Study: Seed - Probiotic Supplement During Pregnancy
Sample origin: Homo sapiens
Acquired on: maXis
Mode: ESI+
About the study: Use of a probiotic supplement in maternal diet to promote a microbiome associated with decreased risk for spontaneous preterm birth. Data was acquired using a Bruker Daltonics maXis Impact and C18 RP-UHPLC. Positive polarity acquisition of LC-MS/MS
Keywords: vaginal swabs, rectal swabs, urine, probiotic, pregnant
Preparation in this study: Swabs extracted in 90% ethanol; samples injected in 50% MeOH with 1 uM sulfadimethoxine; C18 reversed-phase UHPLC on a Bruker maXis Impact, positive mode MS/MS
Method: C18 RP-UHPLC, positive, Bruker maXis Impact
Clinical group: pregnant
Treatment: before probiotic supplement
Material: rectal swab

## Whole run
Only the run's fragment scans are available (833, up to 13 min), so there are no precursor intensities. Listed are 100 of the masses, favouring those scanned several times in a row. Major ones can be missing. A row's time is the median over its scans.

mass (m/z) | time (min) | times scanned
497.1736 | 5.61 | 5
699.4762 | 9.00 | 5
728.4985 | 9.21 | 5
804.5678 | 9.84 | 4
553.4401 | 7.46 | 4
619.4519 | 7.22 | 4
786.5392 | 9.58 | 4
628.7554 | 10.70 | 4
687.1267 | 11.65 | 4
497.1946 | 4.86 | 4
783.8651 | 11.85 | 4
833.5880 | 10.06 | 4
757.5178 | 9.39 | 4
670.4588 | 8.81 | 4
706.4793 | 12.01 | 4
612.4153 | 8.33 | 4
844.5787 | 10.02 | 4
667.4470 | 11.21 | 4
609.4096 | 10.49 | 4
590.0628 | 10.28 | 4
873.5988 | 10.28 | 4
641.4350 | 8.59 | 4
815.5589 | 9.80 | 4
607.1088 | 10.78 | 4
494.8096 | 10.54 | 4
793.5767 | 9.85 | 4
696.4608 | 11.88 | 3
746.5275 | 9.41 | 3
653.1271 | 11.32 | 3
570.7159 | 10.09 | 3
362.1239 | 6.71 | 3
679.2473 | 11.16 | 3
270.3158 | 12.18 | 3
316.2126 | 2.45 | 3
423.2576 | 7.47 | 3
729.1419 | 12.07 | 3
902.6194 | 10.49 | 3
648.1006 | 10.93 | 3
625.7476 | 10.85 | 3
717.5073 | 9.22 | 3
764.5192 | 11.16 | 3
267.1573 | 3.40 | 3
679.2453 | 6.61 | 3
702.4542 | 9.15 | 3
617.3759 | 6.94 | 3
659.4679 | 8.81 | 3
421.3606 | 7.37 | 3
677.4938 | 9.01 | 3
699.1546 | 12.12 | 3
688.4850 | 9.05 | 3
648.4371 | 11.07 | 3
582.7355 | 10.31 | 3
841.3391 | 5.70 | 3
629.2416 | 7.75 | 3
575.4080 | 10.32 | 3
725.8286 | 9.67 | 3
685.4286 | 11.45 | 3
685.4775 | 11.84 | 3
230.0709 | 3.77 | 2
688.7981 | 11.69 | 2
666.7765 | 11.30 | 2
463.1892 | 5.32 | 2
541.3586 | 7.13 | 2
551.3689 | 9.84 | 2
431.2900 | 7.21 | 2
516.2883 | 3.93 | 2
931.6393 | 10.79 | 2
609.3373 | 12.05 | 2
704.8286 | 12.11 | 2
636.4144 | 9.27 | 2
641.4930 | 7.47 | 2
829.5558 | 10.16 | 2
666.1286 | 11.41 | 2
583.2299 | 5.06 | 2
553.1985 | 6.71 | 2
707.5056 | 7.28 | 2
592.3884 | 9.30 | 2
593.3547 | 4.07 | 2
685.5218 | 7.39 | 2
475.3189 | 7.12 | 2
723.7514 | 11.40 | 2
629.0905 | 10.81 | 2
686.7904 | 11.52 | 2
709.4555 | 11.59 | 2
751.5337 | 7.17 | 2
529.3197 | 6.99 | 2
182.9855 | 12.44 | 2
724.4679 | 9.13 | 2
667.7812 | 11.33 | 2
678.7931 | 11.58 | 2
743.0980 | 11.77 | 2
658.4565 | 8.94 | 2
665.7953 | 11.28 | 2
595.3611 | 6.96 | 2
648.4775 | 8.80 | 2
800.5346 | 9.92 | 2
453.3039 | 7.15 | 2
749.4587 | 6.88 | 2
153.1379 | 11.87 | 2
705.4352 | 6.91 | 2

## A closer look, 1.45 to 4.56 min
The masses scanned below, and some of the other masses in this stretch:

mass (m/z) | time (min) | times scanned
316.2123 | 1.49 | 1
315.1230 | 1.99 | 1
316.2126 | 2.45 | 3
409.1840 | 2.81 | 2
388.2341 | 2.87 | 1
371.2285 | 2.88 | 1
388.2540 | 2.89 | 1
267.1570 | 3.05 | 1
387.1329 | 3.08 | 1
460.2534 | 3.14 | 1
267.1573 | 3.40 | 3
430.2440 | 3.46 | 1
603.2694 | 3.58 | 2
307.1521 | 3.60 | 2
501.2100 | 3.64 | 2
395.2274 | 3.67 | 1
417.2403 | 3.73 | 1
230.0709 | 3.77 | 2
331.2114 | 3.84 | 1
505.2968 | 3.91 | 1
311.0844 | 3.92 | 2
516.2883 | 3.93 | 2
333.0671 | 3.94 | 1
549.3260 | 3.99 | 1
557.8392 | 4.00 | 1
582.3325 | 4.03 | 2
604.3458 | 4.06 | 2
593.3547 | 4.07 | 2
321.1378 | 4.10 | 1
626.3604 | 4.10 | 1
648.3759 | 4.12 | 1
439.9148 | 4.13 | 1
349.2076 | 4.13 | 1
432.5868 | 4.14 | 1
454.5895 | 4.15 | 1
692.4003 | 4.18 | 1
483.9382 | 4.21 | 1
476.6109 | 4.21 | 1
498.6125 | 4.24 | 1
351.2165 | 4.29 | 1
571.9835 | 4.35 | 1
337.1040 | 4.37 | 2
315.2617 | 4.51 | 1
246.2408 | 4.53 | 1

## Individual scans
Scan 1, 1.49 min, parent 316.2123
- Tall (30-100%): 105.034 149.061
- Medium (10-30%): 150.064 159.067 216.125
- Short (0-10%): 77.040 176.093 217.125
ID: [M+H]+ of C16H29NO5; a weak lead is COC(=O)CCC(=O)OCCN1C(C)(C)CC(O)CC1(C)C or something close to it. A better scan would help confirm this. Confidence 0.52.
Peaks:
- 217.125: C14H17O2+
- 216.125: C10H18NO4+ (C6H12O lost)
- 176.093: C7H14NO4+ (C9H16O lost)
- 159.067: C7H11O4+ (C9H19NO lost)
- 149.061: C9H9O2+
- 105.034: C7H5O+
- 77.040: C6H5+
Chance of each structure for C16H29NO5 [M+H]+:
- COC(=O)CCC(=O)OCCN1C(C)(C)CC(O)CC1(C)C: 33%
- C=C(CC(=O)OC)OOCCN1C(C)(C)CC(O)CC1(C)C: 6%
- COC(=O)CCC(=O)OCCN1C(C)(C)CCC(O)C1(C)C: 4%
- something else: 57%

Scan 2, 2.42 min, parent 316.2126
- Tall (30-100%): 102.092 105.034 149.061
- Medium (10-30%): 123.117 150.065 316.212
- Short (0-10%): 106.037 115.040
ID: Tentatively the lipid CAR 9:1;O (C16H29NO5, [M+H]+). A better scan would help confirm this. Confidence 0.61.
Peaks:
- 316.212: C16H30NO5+ (precursor)
- 149.061: C9H9O2+
- 123.117: C9H15+ (C7H15NO5 lost)
- 115.040: C5H7O3+
- 105.034: C7H5O+
- 102.092: C5H12NO+

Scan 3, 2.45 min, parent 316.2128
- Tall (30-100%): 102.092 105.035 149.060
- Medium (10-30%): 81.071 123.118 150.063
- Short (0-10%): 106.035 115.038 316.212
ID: Tentatively the lipid CAR 9:1;O (C16H29NO5, [M+H]+). A better scan would help confirm this. Confidence 0.60.
Peaks:
- 316.212: C16H30NO5+ (precursor)
- 149.060: C9H9O2+
- 123.118: C9H15+ (C7H15NO5 lost)
- 115.038: C5H7O3+
- 105.035: C7H5O+
- 102.092: C5H12NO+
- 81.071: C6H9+

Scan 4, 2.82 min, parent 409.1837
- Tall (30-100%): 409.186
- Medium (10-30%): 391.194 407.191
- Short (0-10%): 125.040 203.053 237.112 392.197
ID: The ion is C19H30NaO8+. A better scan would help confirm this.

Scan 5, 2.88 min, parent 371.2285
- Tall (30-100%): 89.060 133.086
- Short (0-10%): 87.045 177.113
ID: C16H34O9, seen as [M+H]+; assigned to Octaethylene glycol, OCCOCCOCCOCCOCCOCCOCCOCCO. Confidence 0.92. Class: Organooxygen compounds.
Peaks:
- 177.113: C8H17O4+ (piece *CCOCCOCCOCCO)
- 133.086: C6H13O3+ (piece *CCOCCOCCO)
- 89.060: C4H9O2+ (piece *CCOCCO)
- 87.045: C4H7O2+
Chance of each structure for C16H34O9 [M+H]+:
- Octaethylene glycol, OCCOCCOCCOCCOCCOCCOCCOCCO: 92%
- something else: 8%

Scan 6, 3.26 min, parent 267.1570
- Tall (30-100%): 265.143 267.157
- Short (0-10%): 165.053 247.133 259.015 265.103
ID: Ion formula probably C15H23O4+. A better scan would help confirm this.

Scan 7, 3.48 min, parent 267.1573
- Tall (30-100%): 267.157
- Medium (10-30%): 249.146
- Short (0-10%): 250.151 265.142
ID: [M+Na]+ of C13H24O4; a weak lead is Brassylic acid, O=C(O)CCCCCCCCCCCC(=O)O or something close to it. Confidence 0.54.
Peaks:
- 267.157: C13H24NaO4+ (precursor)
- 249.146: C13H22NaO3+ (H2O lost)
Chance of each structure for C13H24O4 [M+Na]+:
- Brassylic acid, O=C(O)CCCCCCCCCCCC(=O)O: 41%
- 7-Megastigmene-3,5,6,9-tetraol, CC(O)C=CC1(O)C(C)(C)CC(O)CC1(C)O: 3%
- something else: 56%

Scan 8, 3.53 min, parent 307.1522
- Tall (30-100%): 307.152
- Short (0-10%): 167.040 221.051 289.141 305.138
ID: Ion formula probably C15H24NaO5+.

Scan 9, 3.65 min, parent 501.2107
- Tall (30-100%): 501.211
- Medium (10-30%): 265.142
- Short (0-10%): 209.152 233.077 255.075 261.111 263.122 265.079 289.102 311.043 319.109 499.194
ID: C25H34NaO9+; most likely C25H34O9 as [M+Na]+. No structure assigned. Another ion of the same compound would help confirm this. Confidence 0.71.
Peaks:
- 501.211: C25H34NaO9+ (precursor)
- 311.043: C13H11O9+ (C12H23Na lost)
- 289.102: C14H18NaO5+
- 233.077: C11H14NaO4+

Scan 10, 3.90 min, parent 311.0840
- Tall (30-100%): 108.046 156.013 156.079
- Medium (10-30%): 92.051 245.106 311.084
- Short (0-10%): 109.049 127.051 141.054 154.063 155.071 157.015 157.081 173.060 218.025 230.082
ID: [M+H]+ of C12H14N4O4S; a weak lead is Sulfadimethoxine, COc1cc(NS(=O)(=O)c2ccc(N)cc2)nc(OC)n1 or something close to it. A better scan would help confirm this. Confidence 0.59.
Peaks:
- 311.084: C12H15N4O4S+ (precursor)
- 245.106: C12H13N4O2+ (H2O2S lost)
- 156.013: C6H6NO2S+ (C6H9N3O2 lost)
- 155.071: C8H11O3+ (C4H4N4OS lost)
- 108.046: C6H6NO+
- 92.051: C6H6N+
Chance of each structure for C12H14N4O4S [M+H]+:
- Sulfadimethoxine, COc1cc(NS(=O)(=O)c2ccc(N)cc2)nc(OC)n1: 40%
- Sulfadoxine, COc1ncnc(NS(=O)(=O)c2ccc(N)cc2)c1OC: 10%
- sulphamoprine, COc1cc(OC)nc(NS(=O)(=O)c2ccc(N)cc2)n1: 9%
- something else: 41%

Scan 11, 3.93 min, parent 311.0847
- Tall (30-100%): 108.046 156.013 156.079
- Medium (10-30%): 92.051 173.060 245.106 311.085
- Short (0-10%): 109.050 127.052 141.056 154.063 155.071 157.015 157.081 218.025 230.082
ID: [M+H]+ of C12H14N4O4S; a weak lead is Sulfadimethoxine, COc1cc(NS(=O)(=O)c2ccc(N)cc2)nc(OC)n1 or something close to it. A better scan would help confirm this. Confidence 0.61.
Peaks:
- 311.085: C12H15N4O4S+ (precursor)
- 245.106: C12H13N4O2+ (H2O2S lost)
- 156.013: C6H6NO2S+ (C6H9N3O2 lost)
- 155.071: C8H11O3+ (C4H4N4OS lost)
- 108.046: C6H6NO+
- 92.051: C6H6N+
Chance of each structure for C12H14N4O4S [M+H]+:
- Sulfadimethoxine, COc1cc(NS(=O)(=O)c2ccc(N)cc2)nc(OC)n1: 40%
- Sulfadoxine, COc1ncnc(NS(=O)(=O)c2ccc(N)cc2)c1OC: 10%
- sulphamoprine, COc1cc(OC)nc(NS(=O)(=O)c2ccc(N)cc2)n1: 9%
- something else: 41%

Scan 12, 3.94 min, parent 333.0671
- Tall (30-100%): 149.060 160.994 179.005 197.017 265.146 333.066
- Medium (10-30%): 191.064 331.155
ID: Appears at about the same time as scan 10, and together they fit one molecule, C12H14N4O4S, as [M+H]+ there and [M+Na]+ here. Tentatively Sulfadimethoxine, COc1cc(NS(=O)(=O)c2ccc(N)cc2)nc(OC)n1 (C12H14N4O4S, [M+Na]+). Another ion of the same compound would help confirm this. Confidence 0.53.
Peaks:
- 333.066: C12H14N4NaO4S+ (precursor)
- 191.064: C10H11N2S+ (C2H3N2NaO4 lost)
- 179.005: C5H4N2NaO4+ (C7H10N2S lost)
- 149.060: C9H9O2+ (C3H5N4NaO2S lost)

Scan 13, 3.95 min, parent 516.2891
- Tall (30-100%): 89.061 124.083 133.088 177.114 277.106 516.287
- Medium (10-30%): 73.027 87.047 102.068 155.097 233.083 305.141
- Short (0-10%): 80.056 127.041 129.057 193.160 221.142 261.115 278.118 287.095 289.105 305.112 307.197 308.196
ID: Fragments with one fitting formula: 89.061 C4H9O2+, 73.027 C3H5O2+. Commonly read as 89.061 (polyethylene glycol unit), though other structures fit.

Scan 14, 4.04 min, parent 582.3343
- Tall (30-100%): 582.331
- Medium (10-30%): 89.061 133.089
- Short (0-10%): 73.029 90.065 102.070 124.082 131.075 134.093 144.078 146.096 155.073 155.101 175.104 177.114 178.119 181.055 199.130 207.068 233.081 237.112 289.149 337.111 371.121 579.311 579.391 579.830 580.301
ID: Fragments with one fitting formula: 89.061 C4H9O2+, 73.029 C3H5O2+. Commonly read as 89.061 (polyethylene glycol unit), though other structures fit.

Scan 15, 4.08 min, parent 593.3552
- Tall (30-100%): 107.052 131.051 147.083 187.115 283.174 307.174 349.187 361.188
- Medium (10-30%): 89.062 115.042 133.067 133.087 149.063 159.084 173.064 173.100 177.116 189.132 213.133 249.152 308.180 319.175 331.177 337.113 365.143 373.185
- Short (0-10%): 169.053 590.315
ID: Fragments with one fitting formula: 89.062 C4H9O2+. Commonly read as 89.062 (polyethylene glycol unit), though other structures fit.

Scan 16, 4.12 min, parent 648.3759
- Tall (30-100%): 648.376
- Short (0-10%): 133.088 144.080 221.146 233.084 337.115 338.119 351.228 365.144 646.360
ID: Tentative formulas, best first: C32H58NO10S+, score 0.13.

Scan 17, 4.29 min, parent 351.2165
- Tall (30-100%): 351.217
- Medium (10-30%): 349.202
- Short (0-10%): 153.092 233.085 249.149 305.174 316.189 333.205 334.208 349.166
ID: Ion formula probably C18H32NaO5+. A better scan would help confirm this.

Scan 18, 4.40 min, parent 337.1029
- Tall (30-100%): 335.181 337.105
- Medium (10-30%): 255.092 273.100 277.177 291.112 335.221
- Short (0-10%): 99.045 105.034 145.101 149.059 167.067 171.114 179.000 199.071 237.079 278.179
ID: The ion is C18H18NaO5+. Another ion of the same compound would help confirm this. Much of the strong signal is not assigned to this ion.

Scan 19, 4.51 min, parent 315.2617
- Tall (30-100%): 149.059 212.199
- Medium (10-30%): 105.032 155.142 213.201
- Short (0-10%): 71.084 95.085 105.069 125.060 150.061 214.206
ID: The ion is C17H35N2O3+. Much of the strong signal is not assigned to this ion.

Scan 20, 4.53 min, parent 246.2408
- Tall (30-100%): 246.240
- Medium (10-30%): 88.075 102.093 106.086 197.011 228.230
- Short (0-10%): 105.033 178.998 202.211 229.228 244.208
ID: Tentative formulas, best first: C14H32NO2+, score 0.63. Top candidate: [M+H]+ of C14H31NO2. Under C14H32NO2+: assigned product ions: 228.230 C14H30NO+, 106.086 C4H12NO2+, 102.093 C5H12NO+, 88.075 C4H10NO+. Neutral losses: H2O to 228.230.

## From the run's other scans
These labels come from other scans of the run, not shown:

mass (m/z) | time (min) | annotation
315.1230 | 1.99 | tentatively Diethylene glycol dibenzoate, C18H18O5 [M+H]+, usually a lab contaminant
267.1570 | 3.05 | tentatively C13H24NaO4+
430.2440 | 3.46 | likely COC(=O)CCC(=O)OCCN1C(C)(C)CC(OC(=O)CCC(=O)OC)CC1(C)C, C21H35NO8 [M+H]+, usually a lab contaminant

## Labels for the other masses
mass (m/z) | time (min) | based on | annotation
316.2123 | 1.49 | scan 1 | tentatively COC(=O)CCC(=O)OCCN1C(C)(C)CC(O)CC1(C)C or an isomer, C16H29NO5 [M+H]+, usually a lab contaminant
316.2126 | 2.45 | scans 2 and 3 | tentatively CAR 9:1;O, C16H29NO5 [M+H]+
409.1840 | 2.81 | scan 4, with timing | probably C19H30NaO8+, though it may just be [M+K]+ of the molecule that gives 371.2285 (Octaethylene glycol), usually a lab contaminant
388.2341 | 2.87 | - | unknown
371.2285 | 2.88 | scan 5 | Octaethylene glycol, C16H34O9 [M+H]+, usually a lab contaminant
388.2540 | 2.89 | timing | probably [M+NH4]+ of the molecule that gives 371.2285 (Octaethylene glycol), usually a lab contaminant
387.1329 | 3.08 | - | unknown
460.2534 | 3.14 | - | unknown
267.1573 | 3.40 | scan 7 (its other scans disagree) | tentatively Brassylic acid or an isomer, C13H24O4 [M+Na]+, usually a lab contaminant
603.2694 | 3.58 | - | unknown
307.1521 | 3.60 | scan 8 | tentatively C15H24NaO5+
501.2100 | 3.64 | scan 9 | probably C25H34O9 [M+Na]+
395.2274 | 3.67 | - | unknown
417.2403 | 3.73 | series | probably a PEG-type polymer or detergent, one of a series 44.026 Da apart in neutral mass
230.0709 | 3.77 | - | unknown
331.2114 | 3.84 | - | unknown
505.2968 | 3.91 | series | probably a PEG-type polymer or detergent, one of a series 44.026 Da apart in neutral mass
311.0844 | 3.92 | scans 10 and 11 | tentatively Sulfadimethoxine or an isomer, C12H14N4O4S [M+H]+, often an added standard
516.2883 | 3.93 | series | probably a PEG-type polymer or detergent, one of a series 44.026 Da apart in neutral mass
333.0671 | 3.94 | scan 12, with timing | probably [M+Na]+ of the molecule that gives 311.0844 (tentatively Sulfadimethoxine or an isomer), often an added standard
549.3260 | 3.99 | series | probably a PEG-type polymer or detergent, one of a series 44.026 Da apart in neutral mass
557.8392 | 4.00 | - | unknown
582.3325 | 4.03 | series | probably a PEG-type polymer or detergent, one of a series 44.026 Da apart in neutral mass
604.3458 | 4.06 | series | probably a PEG-type polymer or detergent, one of a series 44.026 Da apart in neutral mass
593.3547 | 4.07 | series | probably a PEG-type polymer or detergent, one of a series 44.026 Da apart in neutral mass
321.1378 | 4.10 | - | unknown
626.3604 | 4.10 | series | probably a PEG-type polymer or detergent, one of a series 44.026 Da apart in neutral mass
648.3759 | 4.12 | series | probably a PEG-type polymer or detergent, one of a series 44.026 Da apart in neutral mass
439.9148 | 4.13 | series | probably a PEG-type polymer or detergent, one of a series 44.026 Da apart in neutral mass
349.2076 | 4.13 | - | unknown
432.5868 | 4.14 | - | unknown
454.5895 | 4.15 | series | probably a PEG-type polymer or detergent, one of a series 44.026 Da apart in neutral mass
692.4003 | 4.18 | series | probably a PEG-type polymer or detergent, one of a series 44.026 Da apart in neutral mass
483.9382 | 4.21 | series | probably a PEG-type polymer or detergent, one of a series 44.026 Da apart in neutral mass
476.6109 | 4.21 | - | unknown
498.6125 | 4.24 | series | probably a PEG-type polymer or detergent, one of a series 44.026 Da apart in neutral mass
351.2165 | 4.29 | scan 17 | tentatively C18H32NaO5+
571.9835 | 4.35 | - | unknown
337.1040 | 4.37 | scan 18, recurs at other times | probably C18H18NaO5+ (the spectrum may be mixed) (perhaps background, or a peak's tail)
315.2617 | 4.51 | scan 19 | probably C17H35N2O3+ (the spectrum may be mixed)
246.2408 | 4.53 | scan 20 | unknown

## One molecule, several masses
- At 2.88 min, 2 masses probably come from one molecule, Octaethylene glycol (C16H34O9), usually a lab contaminant: 371.2285 [M+H]+ and 388.2540 [M+NH4]+.
- At 3.92 min, 2 masses probably come from one molecule, tentatively Sulfadimethoxine or an isomer (C12H14N4O4S), often an added standard: 311.0844 [M+H]+ and 333.0671 [M+Na]+.